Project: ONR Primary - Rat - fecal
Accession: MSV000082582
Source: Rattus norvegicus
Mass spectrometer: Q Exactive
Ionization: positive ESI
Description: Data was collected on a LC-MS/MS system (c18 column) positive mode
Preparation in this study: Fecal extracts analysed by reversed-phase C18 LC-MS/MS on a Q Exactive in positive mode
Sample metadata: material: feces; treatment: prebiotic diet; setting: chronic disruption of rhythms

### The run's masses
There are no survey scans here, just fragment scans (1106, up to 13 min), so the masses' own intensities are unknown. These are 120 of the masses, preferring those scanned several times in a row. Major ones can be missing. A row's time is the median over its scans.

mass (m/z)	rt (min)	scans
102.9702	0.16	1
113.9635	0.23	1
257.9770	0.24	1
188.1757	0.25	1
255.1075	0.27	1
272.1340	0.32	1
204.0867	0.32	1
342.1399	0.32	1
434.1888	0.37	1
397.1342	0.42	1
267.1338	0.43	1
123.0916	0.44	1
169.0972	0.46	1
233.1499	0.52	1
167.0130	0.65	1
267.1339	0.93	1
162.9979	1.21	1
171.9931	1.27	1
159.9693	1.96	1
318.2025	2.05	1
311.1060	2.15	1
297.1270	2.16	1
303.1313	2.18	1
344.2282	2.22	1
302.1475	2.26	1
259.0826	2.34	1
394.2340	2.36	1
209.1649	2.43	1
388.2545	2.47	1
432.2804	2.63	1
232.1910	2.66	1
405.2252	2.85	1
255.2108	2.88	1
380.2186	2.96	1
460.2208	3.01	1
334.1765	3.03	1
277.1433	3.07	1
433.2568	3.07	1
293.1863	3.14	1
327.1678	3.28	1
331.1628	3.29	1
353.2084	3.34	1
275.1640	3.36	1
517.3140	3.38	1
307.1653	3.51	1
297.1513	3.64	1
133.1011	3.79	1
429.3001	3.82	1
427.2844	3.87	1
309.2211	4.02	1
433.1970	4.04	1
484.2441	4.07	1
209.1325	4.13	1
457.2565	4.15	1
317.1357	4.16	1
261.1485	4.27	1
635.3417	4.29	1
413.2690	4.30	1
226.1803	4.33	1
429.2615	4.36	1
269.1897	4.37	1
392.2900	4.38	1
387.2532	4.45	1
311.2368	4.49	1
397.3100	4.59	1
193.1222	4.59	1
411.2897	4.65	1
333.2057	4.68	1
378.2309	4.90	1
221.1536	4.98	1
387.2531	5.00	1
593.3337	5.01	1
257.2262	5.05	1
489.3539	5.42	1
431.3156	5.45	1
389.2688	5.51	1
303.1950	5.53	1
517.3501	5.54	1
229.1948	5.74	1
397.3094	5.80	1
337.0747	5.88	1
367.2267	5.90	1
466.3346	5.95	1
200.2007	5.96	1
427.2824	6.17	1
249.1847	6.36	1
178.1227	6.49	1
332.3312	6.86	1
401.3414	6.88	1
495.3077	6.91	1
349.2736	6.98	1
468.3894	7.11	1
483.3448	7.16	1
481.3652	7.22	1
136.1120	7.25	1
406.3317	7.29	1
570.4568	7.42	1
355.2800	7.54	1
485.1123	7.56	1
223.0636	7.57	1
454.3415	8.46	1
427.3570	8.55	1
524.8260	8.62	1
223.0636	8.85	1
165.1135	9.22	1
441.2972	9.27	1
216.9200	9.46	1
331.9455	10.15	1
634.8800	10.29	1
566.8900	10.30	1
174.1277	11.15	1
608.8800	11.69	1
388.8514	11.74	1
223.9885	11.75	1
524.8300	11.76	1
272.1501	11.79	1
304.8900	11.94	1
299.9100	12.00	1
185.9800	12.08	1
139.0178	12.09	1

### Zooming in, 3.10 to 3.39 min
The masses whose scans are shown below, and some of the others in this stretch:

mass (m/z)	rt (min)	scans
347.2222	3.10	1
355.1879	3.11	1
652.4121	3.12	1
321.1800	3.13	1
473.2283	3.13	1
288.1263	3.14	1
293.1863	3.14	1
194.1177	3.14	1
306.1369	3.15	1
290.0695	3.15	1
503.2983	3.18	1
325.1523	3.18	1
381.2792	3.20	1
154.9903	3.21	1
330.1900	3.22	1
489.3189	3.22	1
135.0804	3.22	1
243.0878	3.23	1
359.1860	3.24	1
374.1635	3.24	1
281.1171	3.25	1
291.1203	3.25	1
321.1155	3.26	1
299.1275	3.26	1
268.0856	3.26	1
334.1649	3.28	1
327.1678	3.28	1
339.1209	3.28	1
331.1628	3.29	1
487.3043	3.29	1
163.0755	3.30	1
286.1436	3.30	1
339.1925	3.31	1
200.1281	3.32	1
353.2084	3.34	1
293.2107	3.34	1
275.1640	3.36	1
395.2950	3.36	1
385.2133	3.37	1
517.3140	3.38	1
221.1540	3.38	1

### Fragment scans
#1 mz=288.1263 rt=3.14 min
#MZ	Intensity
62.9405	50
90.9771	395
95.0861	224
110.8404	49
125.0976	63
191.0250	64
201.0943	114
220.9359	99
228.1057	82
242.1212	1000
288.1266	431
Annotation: Best ion formula, uncertain: C13H22NO4S+.
Peaks: 288.1266 C13H22NO4S+ (precursor); 242.1212 C12H20NO2S+ (CH2O2 lost); 228.1057 C11H18NO2S+ (C2H4O2 lost); 201.0943 C10H17O2S+ (C3H5NO2 lost); 95.0861 C7H11+

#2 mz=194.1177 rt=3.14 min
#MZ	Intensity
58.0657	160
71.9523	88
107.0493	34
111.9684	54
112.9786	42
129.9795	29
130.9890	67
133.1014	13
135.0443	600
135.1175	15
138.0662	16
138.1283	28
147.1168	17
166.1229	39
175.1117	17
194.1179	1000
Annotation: Likely formula C11H16NO2 ([M]+, ion C11H16NO2+).
Structure candidates for C11H16NO2 [M]+, most likely first: 48% (4-carboxyphenyl)methyl-trimethylazanium, C[N+](C)(C)Cc1ccc(C(=O)O)cc1; 3% (3-carboxyphenyl)methyl-trimethylazanium, C[N+](C)(C)Cc1cccc(C(=O)O)c1; 49% other
Peaks: 194.1179 C11H16NO2+ (precursor); 166.1229 C10H16NO+ (CO lost); 138.1283 C9H16N+ (C2O2 lost); 135.0443 C8H7O2+ (C3H9N lost); 107.0493 C7H7O+ (C4H9NO lost); 58.0657 C3H8N+

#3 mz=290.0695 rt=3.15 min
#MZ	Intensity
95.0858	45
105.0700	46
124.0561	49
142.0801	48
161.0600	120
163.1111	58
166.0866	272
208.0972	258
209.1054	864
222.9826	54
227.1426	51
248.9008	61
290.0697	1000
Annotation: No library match. Formula candidates: C11H16NO6S+ 0.74. If right, neutral C11H15NO6S, [M+H]+. Assuming C11H16NO6S+: assigned ions: 208.0972 C11H14NO3+, 166.0866 C9H12NO2+, 161.0600 C10H9O2+, 105.0700 C8H9+, 95.0858 C7H11+.

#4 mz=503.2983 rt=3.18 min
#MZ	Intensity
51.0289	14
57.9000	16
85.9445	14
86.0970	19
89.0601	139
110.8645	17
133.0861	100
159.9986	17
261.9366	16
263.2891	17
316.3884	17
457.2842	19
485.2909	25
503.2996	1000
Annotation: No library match. No confident formula. Low-mass fragments fit 133.0861 C6H13O3+, 89.0601 C4H9O2+, 86.0970 C5H12N+. Commonly read as 133.0861 (polyethylene glycol unit), 89.0601 (polyethylene glycol unit), though other structures fit.

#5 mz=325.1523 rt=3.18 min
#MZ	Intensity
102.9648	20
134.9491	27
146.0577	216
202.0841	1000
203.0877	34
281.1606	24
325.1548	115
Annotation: Likely formula C17H22N2O3 ([M+Na]+, ion C17H22N2NaO3+).
Peaks: 325.1548 C17H22N2NaO3+ (precursor); 202.0841 C10H13NNaO2+; 146.0577 C7H9NNaO+

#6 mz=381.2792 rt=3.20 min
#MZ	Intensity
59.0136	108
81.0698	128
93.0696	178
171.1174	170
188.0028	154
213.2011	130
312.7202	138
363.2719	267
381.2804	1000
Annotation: Best ion formula, uncertain: C26H37O2+. This scan alone may not settle the call.

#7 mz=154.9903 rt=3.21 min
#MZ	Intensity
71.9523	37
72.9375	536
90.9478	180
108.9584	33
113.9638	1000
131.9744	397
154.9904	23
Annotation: Reads as inorganic or metal-containing ion.

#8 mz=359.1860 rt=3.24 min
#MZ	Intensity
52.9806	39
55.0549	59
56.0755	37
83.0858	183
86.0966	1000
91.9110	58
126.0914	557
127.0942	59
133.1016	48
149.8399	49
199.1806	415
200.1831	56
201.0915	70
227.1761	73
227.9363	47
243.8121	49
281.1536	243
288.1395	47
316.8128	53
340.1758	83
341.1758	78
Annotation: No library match. No confident formula. Low-mass fragments fit 126.0914 C7H12NO+, 86.0966 C5H12N+, 83.0858 C6H11+, 55.0549 C4H7+. Commonly read as 86.0966 (leucine or isoleucine immonium), though other structures fit.

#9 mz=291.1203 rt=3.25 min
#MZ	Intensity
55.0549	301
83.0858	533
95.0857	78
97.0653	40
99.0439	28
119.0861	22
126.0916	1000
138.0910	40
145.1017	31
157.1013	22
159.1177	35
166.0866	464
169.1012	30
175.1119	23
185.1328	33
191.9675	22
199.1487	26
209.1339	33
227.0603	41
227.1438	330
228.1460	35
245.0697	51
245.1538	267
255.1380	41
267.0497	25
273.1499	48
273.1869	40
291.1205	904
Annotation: Best ion formula, uncertain: C14H20NaO5+. This spectrum alone may not be enough to confirm it. Much of the strong signal is not assigned to this ion.

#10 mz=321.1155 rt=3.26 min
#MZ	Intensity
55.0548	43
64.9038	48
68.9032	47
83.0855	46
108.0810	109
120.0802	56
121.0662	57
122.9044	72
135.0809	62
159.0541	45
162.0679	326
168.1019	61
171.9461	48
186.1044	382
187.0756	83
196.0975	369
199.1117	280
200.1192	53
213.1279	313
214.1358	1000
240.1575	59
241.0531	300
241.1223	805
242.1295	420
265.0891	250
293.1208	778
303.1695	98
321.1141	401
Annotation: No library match. Formula candidates: C17H21O4S+ 0.54. If right, neutral C17H20O4S, [M+H]+. Assuming C17H21O4S+: fragment formulas: 293.1208 C16H21O3S+, 265.0891 C14H17O3S+, 241.1223 C16H17O2+, 241.0531 C11H13O4S+, 213.1279 C15H17O+, 199.1117 C14H15O+, 187.0756 C12H11O2+, 135.0809 C9H11O+, 83.0855 C6H11+, 55.0548 C4H7+. Precursor loses CO to 293.1208.

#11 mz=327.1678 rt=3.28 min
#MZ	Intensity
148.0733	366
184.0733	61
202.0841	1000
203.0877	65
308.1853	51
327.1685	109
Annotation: Best ion formula, uncertain: C17H24N2NaO3+.
Peaks: 327.1685 C17H24N2NaO3+ (precursor); 202.0841 C10H13NNaO2+; 148.0733 C7H11NNaO+

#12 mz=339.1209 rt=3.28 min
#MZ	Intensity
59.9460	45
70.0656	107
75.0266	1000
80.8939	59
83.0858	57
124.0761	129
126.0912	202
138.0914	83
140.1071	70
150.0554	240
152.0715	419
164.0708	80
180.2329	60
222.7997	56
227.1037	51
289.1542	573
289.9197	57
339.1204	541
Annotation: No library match. No confident formula. Low-mass fragments fit 152.0715 C8H10NO2+, 140.1071 C8H14NO+, 138.0914 C8H12NO+, 124.0761 C7H10NO+, 83.0858 C6H11+, 70.0656 C4H8N+.

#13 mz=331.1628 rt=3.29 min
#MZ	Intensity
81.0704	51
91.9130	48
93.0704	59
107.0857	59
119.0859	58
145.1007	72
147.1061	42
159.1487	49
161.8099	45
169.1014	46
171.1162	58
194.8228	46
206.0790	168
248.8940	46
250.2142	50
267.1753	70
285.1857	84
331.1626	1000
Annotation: Best ion formula, uncertain: C16H24N2NaO4+.
Structure candidates for C16H24N2O4 [M+Na]+, most likely first: 16% 1-cyclohexyl-3-(3,4,5-trimethoxyphenyl)urea, COc1cc(NC(=O)NC2CCCCC2)cc(OC)c1OC; 84% other
Peaks: 331.1626 C16H24N2NaO4+ (precursor); 206.0790 C9H13NNaO3+; 171.1162 C13H15+; 169.1014 C13H13+; 159.1487 C8H19N2O+; 145.1007 C11H13+; 119.0859 C9H11+; 107.0857 C8H11+; 93.0704 C7H9+; 81.0704 C6H9+

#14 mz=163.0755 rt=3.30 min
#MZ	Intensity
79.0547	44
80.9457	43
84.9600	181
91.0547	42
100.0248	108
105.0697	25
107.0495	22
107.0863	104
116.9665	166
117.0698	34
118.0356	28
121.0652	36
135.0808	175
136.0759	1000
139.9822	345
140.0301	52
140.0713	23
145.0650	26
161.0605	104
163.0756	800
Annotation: Best ion formula, uncertain: C10H11O2+. Much of the strong signal is not assigned to this ion.

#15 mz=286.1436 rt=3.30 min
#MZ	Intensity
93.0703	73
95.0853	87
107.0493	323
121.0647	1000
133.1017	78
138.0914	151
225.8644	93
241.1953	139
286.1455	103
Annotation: Likely 3-(4-hydroxyphenyl)-N-[2-(4-hydroxyphenyl)ethyl]propanamide, O=C(CCc1ccc(O)cc1)NCCc1ccc(O)cc1 (C17H19NO3, [M+H]+).
Structure candidates for C17H19NO3 [M+H]+, most likely first: 71% 3-(4-hydroxyphenyl)-N-[2-(4-hydroxyphenyl)ethyl]propanamide, O=C(CCc1ccc(O)cc1)NCCc1ccc(O)cc1; 29% other
Peaks: 286.1455 C17H20NO3+ (precursor); 138.0914 C8H12NO+ (*NCCc1ccc(O)cc1); 133.1017 C10H13+; 121.0647 C8H9O+ (*CCc1ccc(O)cc1); 107.0493 C7H7O+ hydroxybenzyl; 95.0853 C7H11+; 93.0703 C7H9+

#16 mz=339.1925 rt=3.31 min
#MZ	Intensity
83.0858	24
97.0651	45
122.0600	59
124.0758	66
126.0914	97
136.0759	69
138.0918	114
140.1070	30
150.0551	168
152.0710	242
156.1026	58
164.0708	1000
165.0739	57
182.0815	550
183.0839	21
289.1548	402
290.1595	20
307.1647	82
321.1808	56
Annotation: The ion is C20H28NaO3+. Another ion of the same compound would help confirm this. Much of the strong signal is not assigned to this ion.

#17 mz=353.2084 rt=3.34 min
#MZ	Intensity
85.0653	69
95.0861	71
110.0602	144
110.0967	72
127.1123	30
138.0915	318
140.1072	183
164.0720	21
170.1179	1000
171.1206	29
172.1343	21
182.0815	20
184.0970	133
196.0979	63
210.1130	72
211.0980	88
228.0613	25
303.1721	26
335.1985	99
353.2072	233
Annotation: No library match. Formula candidates: C18H29N2O5+ 0.16. Low-mass fragments fit 170.1179 C9H16NO2+, 140.1072 C8H14NO+, 138.0915 C8H12NO+, 110.0967 C7H12N+, 110.0602 C6H8NO+, 95.0861 C7H11+, 85.0653 C5H9O+.

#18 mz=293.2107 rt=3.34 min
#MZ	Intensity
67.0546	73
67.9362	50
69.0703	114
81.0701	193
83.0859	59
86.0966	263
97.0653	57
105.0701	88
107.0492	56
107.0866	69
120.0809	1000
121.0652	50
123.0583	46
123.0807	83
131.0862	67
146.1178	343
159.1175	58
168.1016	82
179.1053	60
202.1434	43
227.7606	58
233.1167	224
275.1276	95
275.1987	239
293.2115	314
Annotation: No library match. No confident formula. Low-mass fragments fit 159.1175 C12H15+, 131.0862 C10H11+, 123.0807 C8H11O+, 107.0492 C7H7O+, 105.0701 C8H9+, 97.0653 C6H9O+, 86.0966 C5H12N+, 83.0859 C6H11+, 81.0701 C6H9+, 69.0703 C5H9+, 67.0546 C5H7+. Commonly read as 86.0966 (leucine or isoleucine immonium), though other structures fit.

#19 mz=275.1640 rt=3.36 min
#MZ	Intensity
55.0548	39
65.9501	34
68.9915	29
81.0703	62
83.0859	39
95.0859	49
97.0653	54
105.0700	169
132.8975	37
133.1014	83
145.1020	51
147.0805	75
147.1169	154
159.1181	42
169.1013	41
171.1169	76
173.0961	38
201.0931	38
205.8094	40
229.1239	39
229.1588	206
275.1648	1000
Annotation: [M+H]+ of C17H22O3; a weak lead is CC12CCCC3(OC1=O)C2CC=C1CC(=O)CCC13C or something close to it.
Structure candidates for C17H22O3 [M+H]+, most likely first: 41% CC12CCCC3(OC1=O)C2CC=C1CC(=O)CCC13C; 7% CC12CCC(=O)C=C1CCC1C2=CCCC1(C)C(=O)O; 6% CC1(C(=O)O)CCCC2(C)C3=CC(=O)CCC3=CCC12; 3% CC12CCC3C4COC(=O)C=C4CCC3C1CCC2=O; 43% other
Peaks: 275.1648 C17H23O3+ (precursor); 229.1588 C16H21O+ (CH2O2 lost); 173.0961 C12H13O+; 171.1169 C13H15+; 169.1013 C13H13+; 147.1169 C11H15+; 147.0805 C10H11O+; 145.1020 C11H13+; 133.1014 C10H13+; 105.0700 C8H9+; 97.0653 C6H9O+; 95.0859 C7H11+; 83.0859 C6H11+; 81.0703 C6H9+; 55.0548 C4H7+

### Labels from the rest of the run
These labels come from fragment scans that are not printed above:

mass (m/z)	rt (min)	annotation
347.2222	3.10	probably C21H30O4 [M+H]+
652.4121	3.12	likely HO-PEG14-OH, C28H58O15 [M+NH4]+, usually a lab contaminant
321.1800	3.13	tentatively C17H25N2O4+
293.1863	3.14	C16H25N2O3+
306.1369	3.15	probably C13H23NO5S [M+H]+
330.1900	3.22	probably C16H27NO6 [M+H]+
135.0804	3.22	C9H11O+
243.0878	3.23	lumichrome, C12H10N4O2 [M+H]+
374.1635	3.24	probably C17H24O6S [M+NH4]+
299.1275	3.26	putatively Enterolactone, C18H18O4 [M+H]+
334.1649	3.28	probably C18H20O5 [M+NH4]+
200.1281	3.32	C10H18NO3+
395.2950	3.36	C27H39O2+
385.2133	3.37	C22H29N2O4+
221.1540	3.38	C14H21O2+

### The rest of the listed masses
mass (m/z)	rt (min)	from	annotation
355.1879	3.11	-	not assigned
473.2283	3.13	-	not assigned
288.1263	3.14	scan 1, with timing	probably [M+H-H2O]+ of the molecule that gives 306.1369 (C13H23NO5S)
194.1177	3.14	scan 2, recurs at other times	probably C11H16NO2 [M]+ (perhaps background, or a peak's tail)
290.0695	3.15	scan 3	not assigned
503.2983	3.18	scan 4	not assigned
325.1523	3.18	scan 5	probably C17H22N2O3 [M+Na]+
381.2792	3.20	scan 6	tentatively C26H37O2+
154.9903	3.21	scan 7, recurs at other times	probably an inorganic or metal-containing ion (perhaps background, or a peak's tail)
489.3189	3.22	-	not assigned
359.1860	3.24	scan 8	not assigned
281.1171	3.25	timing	probably [M+H-H2O]+ of the molecule that gives 299.1275 (putatively Enterolactone)
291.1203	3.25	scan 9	tentatively C14H20NaO5+ (the spectrum may be mixed)
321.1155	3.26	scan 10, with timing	probably [M+H-2H2O]+ of the molecule that gives 374.1635 (C17H24O6S)
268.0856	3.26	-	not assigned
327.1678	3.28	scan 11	tentatively C17H24N2NaO3+
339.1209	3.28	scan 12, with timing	probably [M+Na]+ of the molecule that gives 334.1649 (C18H20O5)
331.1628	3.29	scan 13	tentatively C16H24N2NaO4+
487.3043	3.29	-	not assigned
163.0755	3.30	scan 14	tentatively C10H11O2+ (the spectrum may be mixed)
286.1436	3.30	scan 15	likely 3-(4-hydroxyphenyl)-N-[2-(4-hydroxyphenyl)ethyl]propanamide, C17H19NO3 [M+H]+
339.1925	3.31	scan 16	probably C20H28NaO3+ (the spectrum may be mixed)
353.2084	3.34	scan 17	not assigned
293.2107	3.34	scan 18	not assigned
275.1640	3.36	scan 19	tentatively CC12CCCC3(OC1=O)C2CC=C1CC(=O)CCC13C or an isomer, C17H22O3 [M+H]+
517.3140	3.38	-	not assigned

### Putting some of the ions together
- At 3.15 min, 2 masses probably come from one molecule, C13H23NO5S: 306.1369 [M+H]+ and 288.1263 [M+H-H2O]+.
- At 3.24 min, 2 masses probably come from one molecule, C17H24O6S: 374.1635 [M+NH4]+ and 321.1155 [M+H-2H2O]+.
- At 3.26 min, 2 masses probably come from one molecule, putatively Enterolactone (C18H18O4): 299.1275 [M+H]+ and 281.1171 [M+H-H2O]+.
- At 3.28 min, 2 masses probably come from one molecule, C18H20O5: 334.1649 [M+NH4]+ and 339.1209 [M+Na]+.